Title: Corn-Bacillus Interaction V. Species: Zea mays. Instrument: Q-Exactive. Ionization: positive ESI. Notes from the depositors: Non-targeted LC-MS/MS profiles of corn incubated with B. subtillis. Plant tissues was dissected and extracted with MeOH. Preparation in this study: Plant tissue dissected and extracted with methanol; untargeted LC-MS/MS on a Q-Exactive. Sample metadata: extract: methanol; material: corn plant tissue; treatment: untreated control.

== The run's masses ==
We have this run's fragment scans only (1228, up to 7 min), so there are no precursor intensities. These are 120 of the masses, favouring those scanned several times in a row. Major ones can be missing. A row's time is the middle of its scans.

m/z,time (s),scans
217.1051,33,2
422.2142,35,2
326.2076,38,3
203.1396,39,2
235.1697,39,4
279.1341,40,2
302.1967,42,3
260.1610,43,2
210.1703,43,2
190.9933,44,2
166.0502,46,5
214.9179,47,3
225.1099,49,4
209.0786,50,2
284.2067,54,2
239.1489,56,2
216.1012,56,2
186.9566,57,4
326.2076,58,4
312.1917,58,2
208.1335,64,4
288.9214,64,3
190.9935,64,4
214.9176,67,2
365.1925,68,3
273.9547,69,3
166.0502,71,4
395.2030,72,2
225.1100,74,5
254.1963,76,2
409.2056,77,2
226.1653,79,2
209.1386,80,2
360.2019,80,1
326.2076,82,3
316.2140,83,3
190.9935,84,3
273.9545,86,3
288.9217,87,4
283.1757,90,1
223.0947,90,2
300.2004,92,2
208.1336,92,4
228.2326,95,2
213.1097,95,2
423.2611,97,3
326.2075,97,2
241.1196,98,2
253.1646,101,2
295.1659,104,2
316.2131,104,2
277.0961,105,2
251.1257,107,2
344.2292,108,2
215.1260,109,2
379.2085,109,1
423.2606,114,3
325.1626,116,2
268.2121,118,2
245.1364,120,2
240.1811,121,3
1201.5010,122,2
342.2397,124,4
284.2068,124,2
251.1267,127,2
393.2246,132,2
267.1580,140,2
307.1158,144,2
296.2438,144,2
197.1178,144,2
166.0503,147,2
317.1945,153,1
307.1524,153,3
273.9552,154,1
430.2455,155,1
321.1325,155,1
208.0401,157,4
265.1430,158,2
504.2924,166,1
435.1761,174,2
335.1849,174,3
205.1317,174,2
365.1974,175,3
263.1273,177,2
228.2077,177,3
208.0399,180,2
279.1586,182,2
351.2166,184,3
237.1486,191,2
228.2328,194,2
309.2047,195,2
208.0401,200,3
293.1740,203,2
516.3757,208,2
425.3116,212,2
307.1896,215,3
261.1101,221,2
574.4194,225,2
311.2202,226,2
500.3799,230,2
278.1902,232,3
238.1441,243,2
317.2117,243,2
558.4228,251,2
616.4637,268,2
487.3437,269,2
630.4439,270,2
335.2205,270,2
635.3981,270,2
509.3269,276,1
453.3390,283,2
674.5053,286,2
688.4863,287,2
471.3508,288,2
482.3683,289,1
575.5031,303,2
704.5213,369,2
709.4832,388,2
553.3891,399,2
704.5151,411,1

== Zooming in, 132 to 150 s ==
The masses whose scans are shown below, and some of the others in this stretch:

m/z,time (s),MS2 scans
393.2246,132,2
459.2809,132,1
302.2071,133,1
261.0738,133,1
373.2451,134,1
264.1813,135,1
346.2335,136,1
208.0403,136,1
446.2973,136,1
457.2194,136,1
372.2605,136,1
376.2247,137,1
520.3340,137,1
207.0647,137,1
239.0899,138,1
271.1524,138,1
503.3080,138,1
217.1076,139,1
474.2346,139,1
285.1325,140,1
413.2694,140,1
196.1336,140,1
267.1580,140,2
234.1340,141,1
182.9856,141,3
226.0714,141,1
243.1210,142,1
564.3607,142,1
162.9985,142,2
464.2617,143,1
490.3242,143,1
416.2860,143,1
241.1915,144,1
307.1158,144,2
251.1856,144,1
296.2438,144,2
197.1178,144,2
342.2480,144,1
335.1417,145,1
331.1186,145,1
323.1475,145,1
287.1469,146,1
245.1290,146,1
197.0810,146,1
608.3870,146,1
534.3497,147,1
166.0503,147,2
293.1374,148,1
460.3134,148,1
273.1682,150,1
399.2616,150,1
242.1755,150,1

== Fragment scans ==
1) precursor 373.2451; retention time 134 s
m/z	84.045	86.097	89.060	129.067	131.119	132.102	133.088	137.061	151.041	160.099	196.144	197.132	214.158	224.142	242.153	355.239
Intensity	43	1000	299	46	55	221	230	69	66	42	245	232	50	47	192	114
C17H33N4O5+; most likely C17H32N4O5 as [M+H]+. No structure assigned.
Peak formulas, by exact mass:
- 242.153 = C16H20NO+
- 224.142 = C16H18N+
- 214.158 = C15H20N+
- 197.132 = C15H17+
- 196.144 = C10H18N3O+ (loss of C7H15NO4)
- 137.061 = C8H9O2+
- 132.102 = C6H14NO2+
- 86.097 = C5H12N+
- 84.045 = C4H6NO+

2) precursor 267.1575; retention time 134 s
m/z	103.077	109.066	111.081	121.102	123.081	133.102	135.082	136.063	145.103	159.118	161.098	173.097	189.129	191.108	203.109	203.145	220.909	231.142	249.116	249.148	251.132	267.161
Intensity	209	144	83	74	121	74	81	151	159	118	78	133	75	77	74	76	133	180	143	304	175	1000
Ion formula probably C15H23O4+. A better scan would help confirm this.

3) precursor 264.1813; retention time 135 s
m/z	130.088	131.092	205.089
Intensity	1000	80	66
Ion formula probably C12H26NO5+. The call may need more than this one scan. Some main peaks are unassigned, so the spectrum may be mixed.

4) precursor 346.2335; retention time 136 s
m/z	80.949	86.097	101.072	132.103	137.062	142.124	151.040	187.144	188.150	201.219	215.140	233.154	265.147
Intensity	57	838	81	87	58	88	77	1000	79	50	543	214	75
Tentatively Thr-Ile-Leu, CCC(C)C(NC(=O)C(N)C(C)O)C(=O)NC(CC(C)C)C(=O)O or a related isomer (C16H31N3O5, [M+H]+).
Ranked candidates for C16H31N3O5 [M+H]+:
- Thr-Ile-Leu, CCC(C)C(NC(=O)C(N)C(C)O)C(=O)NC(CC(C)C)C(=O)O (0.08)
- Thr-Ile-Ile, CCC(C)C(NC(=O)C(NC(=O)C(N)C(C)O)C(C)CC)C(=O)O (0.05)
- Thr-Leu-Leu, CC(C)CC(NC(=O)C(CC(C)C)NC(=O)C(N)C(C)O)C(=O)O (0.05)
- Thr-Leu-Ile, CCC(C)C(NC(=O)C(CC(C)C)NC(=O)C(N)C(C)O)C(=O)O (0.04)
- none of these (0.78)
Peak formulas, by exact mass:
- 233.154 = C15H21O2+
- 215.140 = C10H19N2O3+ (loss of C6H13NO2)
- 187.144 = C9H19N2O2+ (loss of C7H13NO3)
- 151.040 = C8H7O3+
- 132.103 = C6H14NO2+
- 101.072 = C4H9N2O+
- 86.097 = C5H12N+

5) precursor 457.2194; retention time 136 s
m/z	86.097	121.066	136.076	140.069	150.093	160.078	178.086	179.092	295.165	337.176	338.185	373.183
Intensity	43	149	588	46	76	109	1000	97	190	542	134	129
C21H33N2O9+; most likely C21H32N2O9 as [M+H]+. No structure assigned.
Peak formulas, by exact mass:
- 338.185 = C17H26N2O5+•
- 337.176 = C17H25N2O5+ (loss of C4H8O4)
- 295.165 = C15H23N2O4+ (loss of C6H10O5)
- 178.086 = C10H12NO2+
- 136.076 = C8H10NO+
- 86.097 = C5H12N+

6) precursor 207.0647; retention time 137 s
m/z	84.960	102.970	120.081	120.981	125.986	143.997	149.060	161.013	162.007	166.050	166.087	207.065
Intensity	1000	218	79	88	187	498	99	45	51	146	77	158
Reads as calcium adduct ion (CaC5H15N2O4+).

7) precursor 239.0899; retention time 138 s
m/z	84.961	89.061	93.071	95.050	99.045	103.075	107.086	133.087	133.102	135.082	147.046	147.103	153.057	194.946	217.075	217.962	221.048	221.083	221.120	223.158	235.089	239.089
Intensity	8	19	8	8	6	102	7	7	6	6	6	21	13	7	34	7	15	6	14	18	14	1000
Composition C10H16NaO5+; not identified further. Another ion of the same compound would help confirm this.

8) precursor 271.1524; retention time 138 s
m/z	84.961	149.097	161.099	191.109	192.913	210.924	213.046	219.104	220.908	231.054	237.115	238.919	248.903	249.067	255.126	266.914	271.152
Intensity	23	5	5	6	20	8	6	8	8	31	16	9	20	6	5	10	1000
Ion formula probably C12H24NaO5+. Another ion of the same compound would help confirm this.

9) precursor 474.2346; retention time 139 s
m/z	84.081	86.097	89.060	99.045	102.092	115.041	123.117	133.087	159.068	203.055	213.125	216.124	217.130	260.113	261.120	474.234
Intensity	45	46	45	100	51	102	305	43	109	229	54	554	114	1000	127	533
Ion formula probably C22H36NO10+.
Peak formulas, by exact mass:
- 474.234 = precursor
- 260.113 = C11H18NO6+
- 216.124 = C10H18NO4+
- 203.055 = C8H11O6+
- 159.068 = C10H9NO+•
- 123.117 = C9H15+
- 102.092 = C5H12NO+
- 99.045 = C5H7O2+
- 89.060 = C4H9O2+
- 86.097 = C5H12N+
- 84.081 = C5H10N+

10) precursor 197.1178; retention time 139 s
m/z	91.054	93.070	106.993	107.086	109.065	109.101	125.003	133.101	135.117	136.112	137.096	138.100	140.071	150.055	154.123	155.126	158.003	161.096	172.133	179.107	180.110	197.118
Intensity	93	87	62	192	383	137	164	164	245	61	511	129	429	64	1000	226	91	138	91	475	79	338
C11H17O3+; most likely C11H16O3 as [M+H]+. No structure assigned.
Ranked candidates for C11H16O3 [M+H]+:
- Loliolide, CC1(C)CC(O)CC2(C)OC(=O)C=C12 (0.36)
- 3-Oxo-2(R)-(2Z)2-penten-1(R)-yl-cyclopentaneacetic acid, CC=CCC1CC(=O)CC1CC(=O)O (0.03)
- none of these (0.61)
Peak formulas, by exact mass:
- 197.118 = precursor
- 179.107 = C11H15O2+ (loss of H2O)
- 161.096 = C11H13O+ (loss of 2 H2O)
- 137.096 = C9H13O+ (loss of C2H4O2)
- 135.117 = C10H15+ (loss of CH2O3)
- 133.101 = C10H13+ (loss of CH2O2 + H2O)
- 109.101 = C8H13+ (loss of C3H4O3)
- 109.065 = C7H9O+ (loss of C4H8O2)
- 107.086 = C8H11+ (loss of C3H6O3)
- 93.070 = C7H9+ (loss of C4H8O3)
- 91.054 = C7H7+ (loss of C4H10O3)

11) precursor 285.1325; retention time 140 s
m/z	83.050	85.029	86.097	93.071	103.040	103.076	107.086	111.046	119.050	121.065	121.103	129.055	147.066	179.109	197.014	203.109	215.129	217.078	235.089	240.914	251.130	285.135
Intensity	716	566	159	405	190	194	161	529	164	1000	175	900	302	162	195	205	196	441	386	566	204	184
By mass alone: 107.086 C8H11+, 103.076 C5H11O2+, 103.040 C4H7O3+, 93.071 C7H9+, 86.097 C5H12N+, 85.029 C4H5O2+.

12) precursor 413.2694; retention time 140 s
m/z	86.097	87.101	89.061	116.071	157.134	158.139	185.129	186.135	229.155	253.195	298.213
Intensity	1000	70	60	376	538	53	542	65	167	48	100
By mass alone: 116.071 C5H10NO2+, 89.061 C4H9O2+, 86.097 C5H12N+.

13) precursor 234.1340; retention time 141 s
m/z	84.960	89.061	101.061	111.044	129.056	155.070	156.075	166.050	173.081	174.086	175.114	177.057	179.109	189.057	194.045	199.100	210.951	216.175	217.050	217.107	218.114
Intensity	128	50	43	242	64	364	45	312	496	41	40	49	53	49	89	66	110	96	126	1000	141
Tentatively Lactone G (AA-DEG), O=C1CCCCC(=O)OCCOCCO1 or a related isomer (C10H16O5, [M+NH4]+).
Ranked candidates for C10H16O5 [M+NH4]+:
- Lactone G (AA-DEG), O=C1CCCCC(=O)OCCOCCO1 (0.29)
- 9,10-dimethyl-1,4,7-trioxacycloundecane-8,11-dione, CC1C(=O)OCCOCCOC(=O)C1C (0.04)
- none of these (0.67)
Peak formulas, by exact mass:
- 217.107 = C10H17O5+ (loss of NH3)
- 173.081 = C8H13O4+ (loss of C2H7NO)
- 155.070 = C8H11O3+
- 111.044 = C6H7O2+
- 101.061 = C5H9O2+ (loss of C5H11NO3)
- 89.061 = C4H9O2+ (loss of C6H11NO3)

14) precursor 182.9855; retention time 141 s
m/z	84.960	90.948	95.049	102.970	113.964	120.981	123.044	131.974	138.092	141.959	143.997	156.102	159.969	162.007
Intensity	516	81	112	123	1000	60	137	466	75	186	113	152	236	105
Likely inorganic or metal-containing ion.

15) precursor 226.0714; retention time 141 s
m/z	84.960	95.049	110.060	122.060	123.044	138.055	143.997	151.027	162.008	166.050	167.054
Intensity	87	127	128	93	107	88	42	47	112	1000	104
Tentatively HDMBOA, COc1ccc2c(c1)OC(O)C(=O)N2OC (C10H11NO5, [M+H]+).
Ranked candidates for C10H11NO5 [M+H]+:
- HDMBOA, COc1ccc2c(c1)OC(O)C(=O)N2OC (0.64)
- 4-hydroxy-2,7-dimethoxy-1,4-benzoxazin-3-one, COc1ccc2c(c1)OC(OC)C(=O)N2O (0.04)
- COC(=O)C(=O)Nc1cc(OC)ccc1O (in silico) (0.03)
- none of these (0.29)
Peak formulas, by exact mass:
- 166.050 = C8H8NO3+ (loss of C2H4O2)
- 138.055 = C7H8NO2+ (loss of C3H4O3)
- 123.044 = C7H7O2+ (loss of C3H5NO3)
- 122.060 = C7H8NO+ (loss of C3H4O4)
- 110.060 = C6H8NO+ (loss of C4H4O4)
- 95.049 = C6H7O+ (loss of C4H5NO4)

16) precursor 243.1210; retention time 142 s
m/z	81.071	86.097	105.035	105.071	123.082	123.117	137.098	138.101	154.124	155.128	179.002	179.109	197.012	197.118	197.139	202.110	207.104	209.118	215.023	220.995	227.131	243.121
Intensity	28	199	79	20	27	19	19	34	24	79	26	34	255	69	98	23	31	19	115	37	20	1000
By mass alone: 105.071 C8H9+, 86.097 C5H12N+, 81.071 C6H9+.

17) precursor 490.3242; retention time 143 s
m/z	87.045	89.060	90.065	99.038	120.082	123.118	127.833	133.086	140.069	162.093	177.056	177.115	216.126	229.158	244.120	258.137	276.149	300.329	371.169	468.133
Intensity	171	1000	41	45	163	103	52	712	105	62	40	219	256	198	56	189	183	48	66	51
Composition C21H48NO11+; not identified further. Likely class: Organooxygen compounds. A better scan would help confirm this.
Peak formulas, by exact mass:
- 229.158 = C16H21O+
- 177.115 = C11H15NO+•
- 133.086 = C6H13O3+
- 123.118 = C9H15+
- 89.060 = C4H9O2+
- 87.045 = C4H7O2+

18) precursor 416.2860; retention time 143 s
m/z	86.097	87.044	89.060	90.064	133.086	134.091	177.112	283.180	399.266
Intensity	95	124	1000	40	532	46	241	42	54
C18H42NO9+; most likely C18H38O9 as [M+NH4]+. No structure assigned. Likely class: Organooxygen compounds.
Ranked candidates for C18H38O9 [M+NH4]+:
- 3,6,9,12,15,18,21,24-octaoxahexacosan-1-ol, CCOCCOCCOCCOCCOCCOCCOCCOCCO (0.41)
- none of these (0.59)
Peak formulas, by exact mass:
- 177.112 = C8H17O4+
- 133.086 = C6H13O3+
- 89.060 = C4H9O2+
- 87.044 = C4H7O2+

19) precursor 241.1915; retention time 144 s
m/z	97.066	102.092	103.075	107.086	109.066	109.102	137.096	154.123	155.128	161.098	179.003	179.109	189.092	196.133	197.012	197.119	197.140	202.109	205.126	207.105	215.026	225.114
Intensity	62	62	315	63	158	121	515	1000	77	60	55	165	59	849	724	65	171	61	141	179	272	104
C13H25N2O2+; most likely C13H21NO2 as [M+NH4]+. No structure assigned.
Peak formulas, by exact mass:
- 196.133 = C11H18NO2+ (loss of C2H7N)
- 154.123 = C9H16NO+ (loss of C4H9NO)
- 137.096 = C9H13O+ (loss of C4H12N2O)
- 107.086 = C8H11+ (loss of C5H14N2O2)
- 103.075 = C5H11O2+ (loss of C8H14N2)
- 102.092 = C5H12NO+ (loss of C8H13NO)
- 97.066 = C6H9O+ (loss of C7H16N2O)

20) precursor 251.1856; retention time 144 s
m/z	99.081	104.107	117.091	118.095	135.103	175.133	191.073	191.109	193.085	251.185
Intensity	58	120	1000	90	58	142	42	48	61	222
Ion formula probably C12H27O5+. A better scan would help confirm this.
Ranked candidates for C12H26O5 [M+H]+:
- Tetrapropylene glycol, CC(O)COC(C)COC(C)COC(C)CO (0.11)
- 2,2'-(Oxydimethanediyl)bis(2-ethylpropane-1,3-diol), CCC(CO)(CO)COCC(CC)(CO)CO (0.04)
- 3,6,9,12,15-Pentaoxaheptadecane, CCOCCOCCOCCOCCOCC (0.04)
- none of these (0.81)
Peak formulas, by exact mass:
- 251.185 = precursor
- 175.133 = C9H19O3+ (loss of C3H8O2)
- 117.091 = C6H13O2+ (loss of C6H14O3)
- 99.081 = C6H11O+

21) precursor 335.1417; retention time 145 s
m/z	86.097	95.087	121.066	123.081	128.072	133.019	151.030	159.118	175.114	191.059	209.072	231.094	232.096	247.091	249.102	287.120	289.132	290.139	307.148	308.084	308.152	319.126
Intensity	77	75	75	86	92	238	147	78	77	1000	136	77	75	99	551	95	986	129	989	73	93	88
Reads as calcium adduct ion (CaC17H24N2ONa+).

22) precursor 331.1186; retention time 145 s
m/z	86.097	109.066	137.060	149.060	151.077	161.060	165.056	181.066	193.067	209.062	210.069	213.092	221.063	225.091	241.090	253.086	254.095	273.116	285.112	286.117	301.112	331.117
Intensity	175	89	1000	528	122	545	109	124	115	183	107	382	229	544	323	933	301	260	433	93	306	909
Mass differences fit CH2O2 to 285.112. By mass alone: 109.066 C7H9O+, 86.097 C5H12N+.

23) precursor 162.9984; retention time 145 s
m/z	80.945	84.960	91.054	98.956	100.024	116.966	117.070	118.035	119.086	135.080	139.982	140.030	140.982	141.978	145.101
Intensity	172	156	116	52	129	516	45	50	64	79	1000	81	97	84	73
Likely inorganic or metal-containing ion.

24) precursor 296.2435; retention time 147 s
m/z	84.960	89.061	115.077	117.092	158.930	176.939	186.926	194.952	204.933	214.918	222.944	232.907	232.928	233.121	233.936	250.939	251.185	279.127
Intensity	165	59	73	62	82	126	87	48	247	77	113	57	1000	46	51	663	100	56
Likely inorganic or metal-containing ion. A better scan would help confirm this.

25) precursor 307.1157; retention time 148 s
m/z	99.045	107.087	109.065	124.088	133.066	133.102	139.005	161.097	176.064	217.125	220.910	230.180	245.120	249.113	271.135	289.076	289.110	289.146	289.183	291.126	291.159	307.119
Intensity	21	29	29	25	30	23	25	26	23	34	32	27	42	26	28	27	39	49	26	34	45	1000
Ion formula probably C15H16N4NaO2+. Another ion of the same compound would help confirm this.

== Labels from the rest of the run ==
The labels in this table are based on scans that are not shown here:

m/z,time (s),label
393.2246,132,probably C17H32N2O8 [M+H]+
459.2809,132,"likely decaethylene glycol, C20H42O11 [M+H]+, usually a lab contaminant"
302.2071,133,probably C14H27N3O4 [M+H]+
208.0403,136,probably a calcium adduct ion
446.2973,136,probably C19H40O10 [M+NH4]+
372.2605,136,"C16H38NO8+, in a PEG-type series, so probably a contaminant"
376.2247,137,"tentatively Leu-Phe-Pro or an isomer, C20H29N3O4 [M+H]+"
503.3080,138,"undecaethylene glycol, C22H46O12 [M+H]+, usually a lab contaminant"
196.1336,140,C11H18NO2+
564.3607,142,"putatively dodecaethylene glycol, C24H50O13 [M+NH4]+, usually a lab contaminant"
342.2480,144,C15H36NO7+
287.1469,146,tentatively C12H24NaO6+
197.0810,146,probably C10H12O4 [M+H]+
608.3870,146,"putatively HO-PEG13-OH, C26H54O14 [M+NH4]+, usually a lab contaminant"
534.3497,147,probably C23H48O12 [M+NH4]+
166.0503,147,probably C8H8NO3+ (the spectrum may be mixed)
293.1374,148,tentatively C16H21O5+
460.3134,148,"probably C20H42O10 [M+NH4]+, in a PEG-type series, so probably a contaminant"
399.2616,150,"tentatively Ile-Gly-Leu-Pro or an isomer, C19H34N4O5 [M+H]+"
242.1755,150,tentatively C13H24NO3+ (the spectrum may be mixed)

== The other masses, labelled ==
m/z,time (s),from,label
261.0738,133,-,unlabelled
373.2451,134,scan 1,probably C17H32N4O5 [M+H]+
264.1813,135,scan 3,tentatively C12H26NO5+ (the spectrum may be mixed)
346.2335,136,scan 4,"tentatively Thr-Ile-Leu or an isomer, C16H31N3O5 [M+H]+"
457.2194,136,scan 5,probably C21H32N2O9 [M+H]+
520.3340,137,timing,"probably [M+NH4]+ of the molecule that gives 503.3080 (undecaethylene glycol), usually a lab contaminant"
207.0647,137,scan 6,probably a calcium adduct ion
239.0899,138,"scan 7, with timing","probably [M+Na]+ of the molecule that gives 234.1340 (tentatively Lactone G (AA-DEG) or an isomer), usually a lab contaminant"
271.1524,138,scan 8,tentatively C12H24NaO5+
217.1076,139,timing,"probably [M+H]+ of the molecule that gives 234.1340 (tentatively Lactone G (AA-DEG) or an isomer), usually a lab contaminant"
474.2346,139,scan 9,tentatively C22H36NO10+
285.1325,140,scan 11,unlabelled
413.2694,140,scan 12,unlabelled
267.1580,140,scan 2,tentatively C15H23O4+
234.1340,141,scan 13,"tentatively Lactone G (AA-DEG) or an isomer, C10H16O5 [M+NH4]+, usually a lab contaminant"
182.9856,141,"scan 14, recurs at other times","probably an inorganic or metal-containing ion (perhaps background, or a peak's tail)"
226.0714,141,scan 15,"tentatively HDMBOA, C10H11NO5 [M+H]+"
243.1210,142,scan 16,unlabelled
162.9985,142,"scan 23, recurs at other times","probably an inorganic or metal-containing ion (perhaps background, or a peak's tail)"
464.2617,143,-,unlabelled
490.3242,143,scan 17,probably C21H48NO11+
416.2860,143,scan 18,"probably C18H38O9 [M+NH4]+, in a PEG-type series, so probably a contaminant"
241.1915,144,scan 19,probably C13H21NO2 [M+NH4]+
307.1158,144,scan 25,tentatively C15H16N4NaO2+
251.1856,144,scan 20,tentatively C12H27O5+
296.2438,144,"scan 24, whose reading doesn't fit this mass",unlabelled
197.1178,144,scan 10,probably C11H16O3 [M+H]+
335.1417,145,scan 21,probably a calcium adduct ion
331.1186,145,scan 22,unlabelled
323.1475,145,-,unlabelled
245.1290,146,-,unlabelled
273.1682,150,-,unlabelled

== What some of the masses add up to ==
- At 138 s, 2 masses probably come from one molecule, undecaethylene glycol (C22H46O12), usually a lab contaminant: 503.3080 [M+H]+ and 520.3340 [M+NH4]+.
- At 141 s, 3 masses probably come from one molecule, tentatively Lactone G (AA-DEG) or an isomer (C10H16O5), usually a lab contaminant: 234.1340 [M+NH4]+, 217.1076 [M+H]+ and 239.0899 [M+Na]+.